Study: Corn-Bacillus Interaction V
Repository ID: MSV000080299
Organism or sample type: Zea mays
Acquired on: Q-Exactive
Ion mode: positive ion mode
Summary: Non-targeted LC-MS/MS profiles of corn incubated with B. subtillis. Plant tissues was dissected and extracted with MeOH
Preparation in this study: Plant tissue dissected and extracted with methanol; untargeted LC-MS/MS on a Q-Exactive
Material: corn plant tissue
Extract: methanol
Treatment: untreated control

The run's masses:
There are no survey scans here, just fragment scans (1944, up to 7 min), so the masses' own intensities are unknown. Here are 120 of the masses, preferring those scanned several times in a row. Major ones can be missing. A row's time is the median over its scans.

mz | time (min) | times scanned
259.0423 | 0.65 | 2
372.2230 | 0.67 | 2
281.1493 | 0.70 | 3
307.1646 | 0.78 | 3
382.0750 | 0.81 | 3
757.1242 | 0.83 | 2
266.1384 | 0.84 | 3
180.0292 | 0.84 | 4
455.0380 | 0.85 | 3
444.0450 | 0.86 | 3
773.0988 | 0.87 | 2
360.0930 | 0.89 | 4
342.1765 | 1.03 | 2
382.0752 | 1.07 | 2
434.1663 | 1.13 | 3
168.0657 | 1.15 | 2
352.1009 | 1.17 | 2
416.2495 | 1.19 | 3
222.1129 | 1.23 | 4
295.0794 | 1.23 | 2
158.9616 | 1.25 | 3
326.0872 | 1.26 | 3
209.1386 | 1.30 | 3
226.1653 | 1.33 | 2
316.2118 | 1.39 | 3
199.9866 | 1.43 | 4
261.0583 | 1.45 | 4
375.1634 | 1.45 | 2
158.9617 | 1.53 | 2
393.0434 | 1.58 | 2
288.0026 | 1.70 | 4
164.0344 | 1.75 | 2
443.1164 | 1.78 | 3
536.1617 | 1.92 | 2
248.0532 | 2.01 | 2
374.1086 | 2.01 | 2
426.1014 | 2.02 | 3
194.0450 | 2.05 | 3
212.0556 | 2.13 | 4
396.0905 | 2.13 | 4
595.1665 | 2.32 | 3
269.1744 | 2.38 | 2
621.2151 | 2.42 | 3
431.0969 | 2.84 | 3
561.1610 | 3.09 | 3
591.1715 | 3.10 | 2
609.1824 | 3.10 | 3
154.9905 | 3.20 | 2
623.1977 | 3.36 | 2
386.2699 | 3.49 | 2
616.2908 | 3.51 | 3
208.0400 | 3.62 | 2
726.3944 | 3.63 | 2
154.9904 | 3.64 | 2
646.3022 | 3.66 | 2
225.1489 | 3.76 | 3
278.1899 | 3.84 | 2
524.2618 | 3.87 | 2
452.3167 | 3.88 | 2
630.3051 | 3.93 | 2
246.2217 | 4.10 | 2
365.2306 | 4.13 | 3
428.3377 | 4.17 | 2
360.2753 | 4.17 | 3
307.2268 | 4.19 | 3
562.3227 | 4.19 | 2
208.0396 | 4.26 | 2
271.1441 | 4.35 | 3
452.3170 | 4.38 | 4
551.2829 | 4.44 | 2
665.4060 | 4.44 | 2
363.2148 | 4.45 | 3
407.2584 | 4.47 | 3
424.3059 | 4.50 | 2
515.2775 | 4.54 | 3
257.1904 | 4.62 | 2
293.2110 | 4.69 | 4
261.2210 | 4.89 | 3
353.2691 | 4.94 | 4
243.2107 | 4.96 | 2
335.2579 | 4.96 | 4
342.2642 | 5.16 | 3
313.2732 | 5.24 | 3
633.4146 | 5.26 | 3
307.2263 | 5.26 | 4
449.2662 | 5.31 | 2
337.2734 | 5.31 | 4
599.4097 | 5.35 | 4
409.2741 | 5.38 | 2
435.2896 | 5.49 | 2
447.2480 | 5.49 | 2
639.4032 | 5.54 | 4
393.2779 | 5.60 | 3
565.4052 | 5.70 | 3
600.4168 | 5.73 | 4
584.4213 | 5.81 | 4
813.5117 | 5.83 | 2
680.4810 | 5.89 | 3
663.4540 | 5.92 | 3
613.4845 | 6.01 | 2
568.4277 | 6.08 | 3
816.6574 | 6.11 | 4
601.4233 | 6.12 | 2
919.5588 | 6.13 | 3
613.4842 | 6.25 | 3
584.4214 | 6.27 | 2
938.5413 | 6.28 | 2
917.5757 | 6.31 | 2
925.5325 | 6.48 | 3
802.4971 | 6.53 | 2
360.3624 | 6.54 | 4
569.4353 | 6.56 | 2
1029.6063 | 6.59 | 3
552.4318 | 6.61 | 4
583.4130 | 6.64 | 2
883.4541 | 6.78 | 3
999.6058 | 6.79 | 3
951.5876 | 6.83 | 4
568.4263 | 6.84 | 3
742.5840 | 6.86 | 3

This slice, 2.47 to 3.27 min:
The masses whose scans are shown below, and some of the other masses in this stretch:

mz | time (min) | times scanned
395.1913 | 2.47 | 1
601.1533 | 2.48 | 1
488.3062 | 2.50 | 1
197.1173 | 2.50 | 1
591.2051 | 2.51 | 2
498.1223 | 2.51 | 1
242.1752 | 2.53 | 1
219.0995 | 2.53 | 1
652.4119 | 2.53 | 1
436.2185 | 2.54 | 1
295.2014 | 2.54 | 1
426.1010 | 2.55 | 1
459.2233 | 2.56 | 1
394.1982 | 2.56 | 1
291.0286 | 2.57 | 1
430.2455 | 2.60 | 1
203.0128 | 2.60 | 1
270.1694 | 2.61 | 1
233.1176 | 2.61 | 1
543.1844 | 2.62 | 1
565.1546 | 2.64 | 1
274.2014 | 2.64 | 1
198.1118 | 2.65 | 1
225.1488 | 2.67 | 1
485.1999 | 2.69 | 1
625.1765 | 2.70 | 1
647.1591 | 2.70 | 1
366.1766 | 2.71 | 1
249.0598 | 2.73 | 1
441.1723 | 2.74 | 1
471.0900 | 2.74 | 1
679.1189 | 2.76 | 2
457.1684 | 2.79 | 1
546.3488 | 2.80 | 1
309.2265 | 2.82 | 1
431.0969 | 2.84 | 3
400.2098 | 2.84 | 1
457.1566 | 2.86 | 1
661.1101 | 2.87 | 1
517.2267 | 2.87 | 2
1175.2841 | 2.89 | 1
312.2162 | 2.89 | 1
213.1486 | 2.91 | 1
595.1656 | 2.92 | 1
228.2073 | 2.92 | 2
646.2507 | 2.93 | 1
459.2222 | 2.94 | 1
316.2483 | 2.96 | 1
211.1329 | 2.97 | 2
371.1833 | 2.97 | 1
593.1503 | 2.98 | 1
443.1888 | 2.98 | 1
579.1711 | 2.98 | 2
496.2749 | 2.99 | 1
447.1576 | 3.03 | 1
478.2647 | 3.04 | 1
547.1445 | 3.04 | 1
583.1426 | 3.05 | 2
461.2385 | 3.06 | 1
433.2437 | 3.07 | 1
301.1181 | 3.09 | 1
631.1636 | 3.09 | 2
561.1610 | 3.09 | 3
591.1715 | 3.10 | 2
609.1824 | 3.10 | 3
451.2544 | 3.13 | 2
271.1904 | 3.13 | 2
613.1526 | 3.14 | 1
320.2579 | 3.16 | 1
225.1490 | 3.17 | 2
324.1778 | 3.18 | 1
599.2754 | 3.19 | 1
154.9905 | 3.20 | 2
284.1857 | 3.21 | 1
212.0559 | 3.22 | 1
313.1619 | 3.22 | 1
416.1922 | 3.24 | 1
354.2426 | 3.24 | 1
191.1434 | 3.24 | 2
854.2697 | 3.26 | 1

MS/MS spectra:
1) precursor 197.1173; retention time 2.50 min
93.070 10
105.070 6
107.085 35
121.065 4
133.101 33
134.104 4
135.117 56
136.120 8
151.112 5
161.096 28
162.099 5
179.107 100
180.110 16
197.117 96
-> C11H16O3, seen as [M+H]+. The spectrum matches Loliolide, C1(=O)C=C2C(C)(C)CC(O)CC2(C)O1 (MSI level 2).
Assigned peaks: 93.070 C7H9+; 105.070 C8H9+ (loss of C3H8O3); 107.085 C8H11+ (loss of C3H6O3); 121.065 C8H9O+ (loss of C3H8O2); 133.101 C10H13+ (loss of CH2O2 + H2O); 135.117 C10H15+ (loss of CH2O3); 151.112 C10H15O+ (loss of CH2O2); 161.096 C11H13O+ (loss of 2 H2O); 179.107 C11H15O2+ (loss of H2O); 197.117 C11H17O3+ precursor

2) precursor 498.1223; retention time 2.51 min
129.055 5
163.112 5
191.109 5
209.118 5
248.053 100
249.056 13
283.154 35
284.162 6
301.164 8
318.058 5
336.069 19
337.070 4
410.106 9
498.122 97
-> Tentative composition C19H25NNaO13+. Estimated probability 0.51.
Assigned peaks: 129.055 C6H9O3+; 163.112 C11H15O+; 209.118 C12H17O3+; 248.053 C10H11NNaO5+; 283.154 C15H23O5+; 318.058 C13H13NNaO7+; 336.069 C13H15NNaO8+; 498.122 C19H25NNaO13+ precursor

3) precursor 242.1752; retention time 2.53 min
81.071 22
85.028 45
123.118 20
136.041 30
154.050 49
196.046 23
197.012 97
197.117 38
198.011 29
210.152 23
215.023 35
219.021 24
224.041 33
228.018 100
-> The ion is C13H24NO3+. A better scan would help confirm this. Much of the strong signal is not assigned to this ion.

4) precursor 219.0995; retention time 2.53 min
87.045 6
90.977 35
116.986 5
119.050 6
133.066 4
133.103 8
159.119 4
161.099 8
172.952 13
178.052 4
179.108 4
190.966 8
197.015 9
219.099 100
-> Elutes with scan 1, and the two masses fit one molecule, C11H16O3, as [M+H]+ there and [M+Na]+ here. So this ion is probably C11H16NaO3+.

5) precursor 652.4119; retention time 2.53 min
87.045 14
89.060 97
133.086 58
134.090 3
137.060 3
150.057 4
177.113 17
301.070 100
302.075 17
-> The ion is C28H62NO15+. Estimated probability 0.92.
Assigned peaks: 87.045 C4H7O2+; 89.060 C4H9O2+; 133.086 C6H13O3+; 177.113 C8H17O4+

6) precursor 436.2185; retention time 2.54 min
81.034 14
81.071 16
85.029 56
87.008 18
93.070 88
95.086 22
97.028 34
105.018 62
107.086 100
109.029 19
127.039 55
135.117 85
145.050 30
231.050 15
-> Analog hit: 2-(hydroxymethyl)-6-[4-(hydroxymethyl)-1-propan-2-ylcyclohex-3-en-1-yl]oxyoxane-3,4,5-triol | CC(C)C1(OC2OC(CO)C(O)C(O)C2O)CC=C(CO)CC1 | [M+NH4]+ | delta +86.0004 | +C3H2O3. Likely C19H30O10, observed as [M+NH4]+. The scaffold is a hypothesis.
Assigned peaks: 81.034 C5H5O+; 81.071 C6H9+; 85.029 C4H5O2+; 93.070 C7H9+; 95.086 C7H11+; 97.028 C5H5O2+; 107.086 C8H11+; 127.039 C6H7O3+; 135.117 C10H15+; 145.050 C6H9O4+; 231.050 C9H11O7+

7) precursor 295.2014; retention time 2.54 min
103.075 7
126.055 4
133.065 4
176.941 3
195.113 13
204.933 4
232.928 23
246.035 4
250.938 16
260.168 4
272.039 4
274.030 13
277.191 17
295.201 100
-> Losses from the precursor: H2O to 277.191.

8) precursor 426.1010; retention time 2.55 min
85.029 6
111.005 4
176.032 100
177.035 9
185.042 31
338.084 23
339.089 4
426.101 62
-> Ion C16H21NNaO11+, likely [M+Na]+ of C16H21NO11; structure open. Estimated probability 0.82.
Assigned peaks: 85.029 C4H5O2+; 176.032 C7H7NNaO3+; 185.042 C6H10NaO5+; 338.084 C13H17NNaO8+ (loss of C3H4O3); 426.101 C16H21NNaO11+ precursor

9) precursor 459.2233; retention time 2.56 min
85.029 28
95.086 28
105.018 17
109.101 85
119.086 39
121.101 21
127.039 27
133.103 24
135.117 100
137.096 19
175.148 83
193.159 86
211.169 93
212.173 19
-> [M+H]+ of C22H34O10; a weak lead is CC1=CC(=O)CC(C)(C)C1CCC(C)OC1OC(COC(=O)CC(=O)O)C(O)C(O)C1O or something close to it. Estimated probability 0.68.
Assigned peaks: 85.029 C4H5O2+; 95.086 C7H11+; 105.018 C3H5O4+; 109.101 C8H13+; 119.086 C9H11+; 127.039 C6H7O3+; 135.117 C10H15+; 137.096 C9H13O+; 175.148 C13H19+; 193.159 C13H21O+; 211.169 C13H23O2+

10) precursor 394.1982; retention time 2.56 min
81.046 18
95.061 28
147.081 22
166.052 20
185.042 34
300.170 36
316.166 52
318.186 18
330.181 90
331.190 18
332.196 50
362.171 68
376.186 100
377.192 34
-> Losses from the precursor: H2O to 376.186, CH4O to 362.171, CH2O2 + H2O to 330.181.

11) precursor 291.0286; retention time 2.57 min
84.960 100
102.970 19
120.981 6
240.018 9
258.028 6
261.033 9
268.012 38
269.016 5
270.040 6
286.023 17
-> Probably not a sample metabolite as such: calcium adduct ion, CaC11H11N2O5+. Estimated probability 0.65.

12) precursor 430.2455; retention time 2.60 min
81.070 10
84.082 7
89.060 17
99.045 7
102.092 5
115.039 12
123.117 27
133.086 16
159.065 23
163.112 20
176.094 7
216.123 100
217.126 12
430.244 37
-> Likely COC(=O)CCC(=O)OCCN1C(C)(C)CC(OC(=O)CCC(=O)OC)CC1(C)C (C21H35NO8, [M+H]+). Estimated probability 0.75.
Assigned peaks: 81.070 C6H9+; 84.082 C5H10N+ tetrahydropyridinium (piperidine type); 89.060 C4H9O2+ from *CCC(=O)OC; 99.045 C5H7O2+; 115.039 C5H7O3+ from *C(=O)CCC(=O)OC; 123.117 C9H15+; 133.086 C6H13O3+; 159.065 C7H11O4+ from *CCOC(=O)CCC(=O)OC; 163.112 C11H15O+; 216.123 C10H18NO4+; 430.244 C21H36NO8+ precursor
Candidates for C21H35NO8 [M+H]+, with the chance of each: COC(=O)CCC(=O)OCCN1C(C)(C)CC(OC(=O)CCC(=O)OC)CC1(C)C (75%); something else (25%)

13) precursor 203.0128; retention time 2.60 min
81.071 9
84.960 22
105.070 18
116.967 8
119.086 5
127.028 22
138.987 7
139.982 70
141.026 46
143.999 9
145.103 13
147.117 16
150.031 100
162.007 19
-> Not annotated.

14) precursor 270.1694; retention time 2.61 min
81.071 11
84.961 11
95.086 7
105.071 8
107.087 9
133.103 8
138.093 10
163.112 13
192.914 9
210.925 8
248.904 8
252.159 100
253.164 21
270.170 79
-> Ion C14H24NO4+, likely [M+H]+ of C14H23NO4; structure open. Estimated probability 0.78.
Assigned peaks: 81.071 C6H9+; 95.086 C7H11+; 163.112 C11H15O+; 252.159 C14H22NO3+ (loss of H2O); 270.170 C14H24NO4+ precursor

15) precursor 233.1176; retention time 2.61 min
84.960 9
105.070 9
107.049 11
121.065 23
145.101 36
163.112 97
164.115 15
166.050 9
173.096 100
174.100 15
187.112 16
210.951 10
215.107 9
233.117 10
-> The ion is C14H17O3+. Estimated probability 1.00.
Assigned peaks: 105.070 C8H9+; 107.049 C7H7O+; 121.065 C8H9O+; 145.101 C11H13+ (loss of C3H4O3); 163.112 C11H15O+ (loss of C3H2O2); 173.096 C12H13O+ (loss of C2H4O2); 187.112 C13H15O+ (loss of CH2O2); 215.107 C14H15O2+ (loss of H2O); 233.117 C14H17O3+ precursor

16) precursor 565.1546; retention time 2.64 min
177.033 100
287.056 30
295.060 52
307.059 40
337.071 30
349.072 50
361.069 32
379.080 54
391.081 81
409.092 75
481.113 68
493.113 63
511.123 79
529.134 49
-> Ion C26H29O14+, likely [M+H]+ of C26H28O14; structure open. Estimated probability 0.97.
Assigned peaks: 287.056 C15H11O6+; 295.060 C17H11O5+; 307.059 C18H11O5+; 337.071 C19H13O6+; 481.113 C25H21O10+; 493.113 C26H21O10+; 511.123 C26H23O11+ (loss of 3 H2O); 529.134 C26H25O12+ (loss of 2 H2O)
Candidates for C26H28O14 [M+H]+, with the chance of each: Schaftoside, O=c1cc(-c2ccc(O)cc2)oc2c(C3OCC(O)C(O)C3O)c(O)c(C3OC(CO)C(O)C(O)C3O)c(O)c12 (9%); Isoschaftoside, O=c1cc(-c2ccc(O)cc2)oc2c(C3OC(CO)C(O)C(O)C3O)c(O)c(C3OCC(O)C(O)C3O)c(O)c12 (8%); O=c1cc(-c2ccc(O)cc2)oc2c(C3OC(CO)C(O)C(O)C3O)c(O)c(C3OC(CO)C(O)C3O)c(O)c12 (4%); something else (79%)

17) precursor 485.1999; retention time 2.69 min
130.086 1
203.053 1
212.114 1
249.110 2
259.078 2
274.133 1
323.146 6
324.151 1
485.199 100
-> Ion C21H34NaO11+, likely [M+Na]+ of C21H34O11; structure open. Estimated probability 0.98.
Assigned peaks: 203.053 C6H12NaO6+; 249.110 C12H18NaO4+; 259.078 C9H16NaO7+; 323.146 C15H24NaO6+; 485.199 C21H34NaO11+ precursor

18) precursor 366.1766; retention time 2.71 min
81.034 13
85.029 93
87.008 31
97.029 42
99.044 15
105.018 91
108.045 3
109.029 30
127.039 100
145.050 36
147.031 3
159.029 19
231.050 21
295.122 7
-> Ion C15H28NO9+, likely [M+NH4]+ of C15H24O9; structure open. Estimated probability 0.99.
Assigned peaks: 81.034 C5H5O+; 85.029 C4H5O2+; 87.008 C3H3O3+; 97.029 C5H5O2+; 99.044 C5H7O2+; 105.018 C3H5O4+; 109.029 C6H5O2+; 127.039 C6H7O3+; 145.050 C6H9O4+; 159.029 C6H7O5+
Candidates for C15H24O9 [M+NH4]+, with the chance of each: CCC=CCCOC1OC(COC(=O)CC(=O)O)C(O)C(O)C1O (43%); something else (57%)

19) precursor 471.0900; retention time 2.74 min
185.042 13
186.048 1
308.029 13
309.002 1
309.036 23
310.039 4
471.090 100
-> The ion is C21H20NaO11+. Estimated probability 0.99.
Assigned peaks: 185.042 C6H10NaO5+; 308.029 C15H9NaO6+•; 309.036 C15H10NaO6+; 471.090 C21H20NaO11+ precursor

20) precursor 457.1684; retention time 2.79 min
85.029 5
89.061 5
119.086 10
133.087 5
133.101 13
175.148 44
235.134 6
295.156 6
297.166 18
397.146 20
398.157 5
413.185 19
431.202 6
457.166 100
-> Losses from the precursor: C2H4O2 to 397.146. Fragments with one fitting formula: 133.101 C10H13+, 133.087 C6H13O3+, 119.086 C9H11+, 85.029 C4H5O2+.

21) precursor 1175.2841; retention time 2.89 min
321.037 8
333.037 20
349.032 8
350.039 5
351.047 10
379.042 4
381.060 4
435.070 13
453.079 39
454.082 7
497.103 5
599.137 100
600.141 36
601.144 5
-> Tentative composition C54H56NaO28+. Much of the strong signal is not assigned to this ion.

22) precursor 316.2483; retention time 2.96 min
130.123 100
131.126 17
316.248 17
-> The ion is C17H34NO4+. Estimated probability 1.00.
Assigned peaks: 130.123 C7H16NO+; 316.248 C17H34NO4+ precursor

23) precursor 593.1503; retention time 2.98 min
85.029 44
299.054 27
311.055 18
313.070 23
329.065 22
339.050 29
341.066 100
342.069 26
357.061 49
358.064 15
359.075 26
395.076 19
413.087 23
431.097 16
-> Ion C27H29O15+, likely [M+H]+ of C27H28O15; structure open. Estimated probability 0.97. Likely class: Flavonoids.
Assigned peaks: 85.029 C4H5O2+; 299.054 C16H11O6+; 311.055 C17H11O6+; 313.070 C17H13O6+; 329.065 C17H13O7+; 339.050 C18H11O7+; 341.066 C18H13O7+; 357.061 C18H13O8+; 359.075 C18H15O8+; 395.076 C21H15O8+; 413.087 C21H17O9+; 431.097 C21H19O10+

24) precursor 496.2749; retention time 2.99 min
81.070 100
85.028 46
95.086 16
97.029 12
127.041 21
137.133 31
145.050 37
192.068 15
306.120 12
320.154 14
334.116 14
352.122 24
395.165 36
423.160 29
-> Ion C22H42NO11+, likely [M+NH4]+ of C22H38O11; structure open. Estimated probability 0.98.
Assigned peaks: 81.070 C6H9+; 85.028 C4H5O2+; 95.086 C7H11+; 137.133 C10H17+; 145.050 C6H9O4+; 306.120 C12H20NO8+

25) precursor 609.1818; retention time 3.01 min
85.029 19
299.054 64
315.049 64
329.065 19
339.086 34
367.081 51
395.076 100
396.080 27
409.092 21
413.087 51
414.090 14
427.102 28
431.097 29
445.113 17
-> [M+H]+ of C28H32O15. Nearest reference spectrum Diosmin, O(c1cc(O)c2c(=O)cc(-c3ccc(OC)c(O)c3)oc2c1)C1OC(COC2OC(C)C(O)C(O)C2O)C(O)C(O)C1O; the fit is partial, so an isomer is as likely.
Assigned peaks: 329.065 C17H13O7+; 339.086 C19H15O6+; 367.081 C20H15O7+; 413.087 C21H17O9+; 431.097 C21H19O10+; 445.113 C22H21O10+

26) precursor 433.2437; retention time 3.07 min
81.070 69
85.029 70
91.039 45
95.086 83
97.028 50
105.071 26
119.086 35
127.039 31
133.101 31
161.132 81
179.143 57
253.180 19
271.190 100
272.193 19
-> The ion is C21H37O9+. This ion alone may not settle the call. Estimated probability 0.96.
Assigned peaks: 81.070 C6H9+; 85.029 C4H5O2+; 91.039 C3H7O3+; 95.086 C7H11+; 97.028 C5H5O2+; 119.086 C9H11+; 127.039 C6H7O3+; 133.101 C10H13+; 161.132 C12H17+; 179.143 C12H19O+; 253.180 C15H25O3+; 271.190 C15H27O4+

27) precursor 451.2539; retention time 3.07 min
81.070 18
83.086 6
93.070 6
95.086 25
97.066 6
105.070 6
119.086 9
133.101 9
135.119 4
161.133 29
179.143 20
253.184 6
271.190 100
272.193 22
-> Ion C21H39O10+, likely [M+H]+ of C21H38O10; structure open. Estimated probability 0.98.
Assigned peaks: 81.070 C6H9+; 83.086 C6H11+; 93.070 C7H9+; 95.086 C7H11+; 97.066 C6H9O+; 105.070 C8H9+; 119.086 C9H11+; 133.101 C10H13+; 161.133 C12H17+; 179.143 C12H19O+; 271.190 C15H27O4+

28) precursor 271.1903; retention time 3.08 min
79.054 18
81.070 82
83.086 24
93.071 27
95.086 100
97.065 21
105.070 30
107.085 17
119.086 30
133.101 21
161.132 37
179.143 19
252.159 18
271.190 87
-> The ion is C15H27O4+. Estimated probability 1.00.
Assigned peaks: 79.054 C6H7+; 81.070 C6H9+; 83.086 C6H11+; 93.071 C7H9+; 95.086 C7H11+; 97.065 C6H9O+; 105.070 C8H9+; 107.085 C8H11+; 119.086 C9H11+; 133.101 C10H13+; 161.132 C12H17+; 179.143 C12H19O+ (loss of C3H8O3); 271.190 C15H27O4+ precursor

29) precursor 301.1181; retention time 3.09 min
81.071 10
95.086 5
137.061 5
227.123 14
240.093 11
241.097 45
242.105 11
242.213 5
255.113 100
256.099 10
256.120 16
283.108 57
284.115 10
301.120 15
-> Ion C16H17N2O4+, likely [M+H]+ of C16H16N2O4; structure open. Estimated probability 0.81.
Assigned peaks: 81.071 C6H9+; 95.086 C7H11+; 241.097 C14H13N2O2+ (loss of C2H4O2); 242.105 C14H14N2O2+•; 255.113 C15H15N2O2+ (loss of CH2O2); 256.120 C15H16N2O2+•; 283.108 C16H15N2O3+ (loss of H2O); 284.115 C16H16N2O3+•; 301.120 C16H17N2O4+ precursor
Candidates for C16H16N2O4 [M+H]+, with the chance of each: C=CC1=C(C)C(=CC2=C(C)C(=CCC(=O)O)C(=O)N2)NC1=O (in silico) (5%); C=CC1=C(C)C(=O)NC1=CC1=C(C)C(=CCC(=O)O)C(=O)N1 (in silico) (5%); something else (90%)

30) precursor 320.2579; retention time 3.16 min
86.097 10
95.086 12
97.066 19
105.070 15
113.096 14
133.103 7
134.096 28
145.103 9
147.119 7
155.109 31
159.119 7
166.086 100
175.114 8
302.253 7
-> Ion C20H34NO2+, likely [M+H]+ of C20H33NO2; structure open. Estimated probability 0.95.
Assigned peaks: 86.097 C5H12N+; 95.086 C7H11+; 97.066 C6H9O+; 105.070 C8H9+; 113.096 C7H13O+; 134.096 C9H12N+; 166.086 C9H12NO2+

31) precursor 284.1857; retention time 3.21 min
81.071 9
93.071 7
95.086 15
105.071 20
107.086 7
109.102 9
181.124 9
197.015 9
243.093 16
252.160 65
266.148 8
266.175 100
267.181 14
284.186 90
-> The ion is C15H26NO4+. Estimated probability 1.00.
Assigned peaks: 81.071 C6H9+; 93.071 C7H9+; 95.086 C7H11+; 107.086 C8H11+; 109.102 C8H13+; 252.160 C14H22NO3+ (loss of CH4O); 266.175 C15H24NO3+ (loss of H2O); 284.186 C15H26NO4+ precursor

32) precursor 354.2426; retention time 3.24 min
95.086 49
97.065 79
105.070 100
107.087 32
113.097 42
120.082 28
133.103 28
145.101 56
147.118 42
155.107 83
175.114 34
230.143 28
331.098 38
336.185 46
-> Tentative formulas, best first: C23H32NO2+, score 0.80. If right, neutral C23H31NO2, [M+H]+. If C23H32NO2+: assigned product ions: 155.107 C9H15O2+, 147.118 C11H15+, 145.101 C11H13+, 105.070 C8H9+, 97.065 C6H9O+, 95.086 C7H11+.

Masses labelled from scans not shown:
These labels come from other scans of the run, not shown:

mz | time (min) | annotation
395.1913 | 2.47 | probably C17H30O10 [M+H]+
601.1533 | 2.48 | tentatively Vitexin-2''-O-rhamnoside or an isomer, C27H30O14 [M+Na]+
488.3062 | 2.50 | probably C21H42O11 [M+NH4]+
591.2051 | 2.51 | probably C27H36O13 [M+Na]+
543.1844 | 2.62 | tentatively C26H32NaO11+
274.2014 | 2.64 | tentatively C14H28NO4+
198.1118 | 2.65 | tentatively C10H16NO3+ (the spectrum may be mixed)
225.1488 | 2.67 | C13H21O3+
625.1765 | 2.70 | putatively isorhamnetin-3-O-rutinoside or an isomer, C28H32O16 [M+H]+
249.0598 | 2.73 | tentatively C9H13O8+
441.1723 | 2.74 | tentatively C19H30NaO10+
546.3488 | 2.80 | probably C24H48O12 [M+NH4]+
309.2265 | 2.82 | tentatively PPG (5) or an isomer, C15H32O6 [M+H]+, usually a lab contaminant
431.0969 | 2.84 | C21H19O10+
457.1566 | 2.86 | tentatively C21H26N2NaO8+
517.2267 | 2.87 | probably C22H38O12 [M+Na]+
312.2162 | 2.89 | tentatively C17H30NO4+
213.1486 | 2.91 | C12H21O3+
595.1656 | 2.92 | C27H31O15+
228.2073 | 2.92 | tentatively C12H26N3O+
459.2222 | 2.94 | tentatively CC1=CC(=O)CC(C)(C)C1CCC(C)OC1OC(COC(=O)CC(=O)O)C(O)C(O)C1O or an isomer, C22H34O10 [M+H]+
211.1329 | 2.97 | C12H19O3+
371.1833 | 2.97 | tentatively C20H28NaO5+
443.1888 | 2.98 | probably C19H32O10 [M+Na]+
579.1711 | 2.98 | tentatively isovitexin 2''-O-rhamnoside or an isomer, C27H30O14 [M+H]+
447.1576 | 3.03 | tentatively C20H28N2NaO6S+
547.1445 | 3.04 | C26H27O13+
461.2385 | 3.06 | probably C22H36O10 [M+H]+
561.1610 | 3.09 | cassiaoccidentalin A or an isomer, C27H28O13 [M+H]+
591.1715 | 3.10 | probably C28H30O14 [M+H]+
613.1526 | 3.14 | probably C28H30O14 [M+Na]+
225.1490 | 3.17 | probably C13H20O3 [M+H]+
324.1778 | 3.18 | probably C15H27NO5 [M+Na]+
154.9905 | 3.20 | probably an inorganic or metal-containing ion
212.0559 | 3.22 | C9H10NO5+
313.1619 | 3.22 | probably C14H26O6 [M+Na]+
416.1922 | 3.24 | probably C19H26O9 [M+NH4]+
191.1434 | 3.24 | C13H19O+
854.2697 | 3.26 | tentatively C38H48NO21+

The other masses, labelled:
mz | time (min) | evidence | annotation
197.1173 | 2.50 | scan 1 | putatively Loliolide, C11H16O3 [M+H]+
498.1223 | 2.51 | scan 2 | tentatively C19H25NNaO13+
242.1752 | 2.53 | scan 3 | probably C13H24NO3+ (the spectrum may be mixed)
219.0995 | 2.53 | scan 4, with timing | probably [M+Na]+ of the molecule that gives 197.1173 (putatively Loliolide)
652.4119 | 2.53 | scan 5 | C28H62NO15+
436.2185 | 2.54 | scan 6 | probably C19H30O10 [M+NH4]+
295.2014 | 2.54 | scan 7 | unlabelled
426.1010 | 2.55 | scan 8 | probably C16H21NO11 [M+Na]+
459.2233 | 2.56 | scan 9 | tentatively CC1=CC(=O)CC(C)(C)C1CCC(C)OC1OC(COC(=O)CC(=O)O)C(O)C(O)C1O or an isomer, C22H34O10 [M+H]+
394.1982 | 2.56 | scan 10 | unlabelled
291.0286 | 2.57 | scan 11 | probably a calcium adduct ion
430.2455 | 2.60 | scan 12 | likely COC(=O)CCC(=O)OCCN1C(C)(C)CC(OC(=O)CCC(=O)OC)CC1(C)C, C21H35NO8 [M+H]+, usually a lab contaminant
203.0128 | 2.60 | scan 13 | unlabelled
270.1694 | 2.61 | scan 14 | probably C14H23NO4 [M+H]+
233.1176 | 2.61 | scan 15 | C14H17O3+
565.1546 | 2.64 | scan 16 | probably C26H28O14 [M+H]+
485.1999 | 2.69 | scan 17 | probably C21H34O11 [M+Na]+
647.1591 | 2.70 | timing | probably [M+Na]+ of the molecule that gives 625.1765 (putatively isorhamnetin-3-O-rutinoside or an isomer)
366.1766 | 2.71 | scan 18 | probably C15H24O9 [M+NH4]+
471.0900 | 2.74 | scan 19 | C21H20NaO11+
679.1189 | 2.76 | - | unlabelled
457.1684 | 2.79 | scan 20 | unlabelled
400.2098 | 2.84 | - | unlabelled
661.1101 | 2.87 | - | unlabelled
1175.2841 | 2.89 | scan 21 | tentatively C54H56NaO28+ (the spectrum may be mixed)
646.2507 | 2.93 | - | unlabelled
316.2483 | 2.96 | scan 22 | C17H34NO4+
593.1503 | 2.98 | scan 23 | probably C27H28O15 [M+H]+
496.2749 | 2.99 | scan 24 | probably C22H38O11 [M+NH4]+
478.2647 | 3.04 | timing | probably [M+NH4]+ of the molecule that gives 461.2385 (C22H36O10)
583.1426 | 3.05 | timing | probably [M+Na]+ of the molecule that gives 561.1610 (cassiaoccidentalin A or an isomer)
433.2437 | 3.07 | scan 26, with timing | probably [M+H-H2O]+ of the molecule that gives 451.2544 (C21H38O10)
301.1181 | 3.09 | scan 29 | probably C16H16N2O4 [M+H]+
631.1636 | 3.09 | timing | probably [M+Na]+ of the molecule that gives 609.1824 (tentatively Diosmin or an isomer)
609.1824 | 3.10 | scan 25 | tentatively Diosmin or an isomer, C28H32O15 [M+H]+
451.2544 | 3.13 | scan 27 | probably C21H38O10 [M+H]+
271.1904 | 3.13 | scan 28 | C15H27O4+
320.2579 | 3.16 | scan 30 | probably C20H33NO2 [M+H]+
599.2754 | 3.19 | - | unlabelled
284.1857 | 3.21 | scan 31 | C15H26NO4+
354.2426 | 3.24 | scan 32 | unlabelled

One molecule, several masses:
- At 2.50 min, 2 masses probably come from one molecule, putatively Loliolide (C11H16O3): 197.1173 [M+H]+ and 219.0995 [M+Na]+.
- At 2.70 min, 2 masses probably come from one molecule, putatively isorhamnetin-3-O-rutinoside or an isomer (C28H32O16): 625.1765 [M+H]+ and 647.1591 [M+Na]+.
- At 3.06 min, 2 masses probably come from one molecule, C22H36O10: 461.2385 [M+H]+ and 478.2647 [M+NH4]+.
- At 3.09 min, 2 masses probably come from one molecule, cassiaoccidentalin A or an isomer (C27H28O13): 561.1610 [M+H]+ and 583.1426 [M+Na]+.
- At 3.10 min, 2 masses probably come from one molecule, tentatively Diosmin or an isomer (C28H32O15): 609.1824 [M+H]+ and 631.1636 [M+Na]+.
- At 3.13 min, 2 masses probably come from one molecule, C21H38O10: 451.2544 [M+H]+ and 433.2437 [M+H-H2O]+.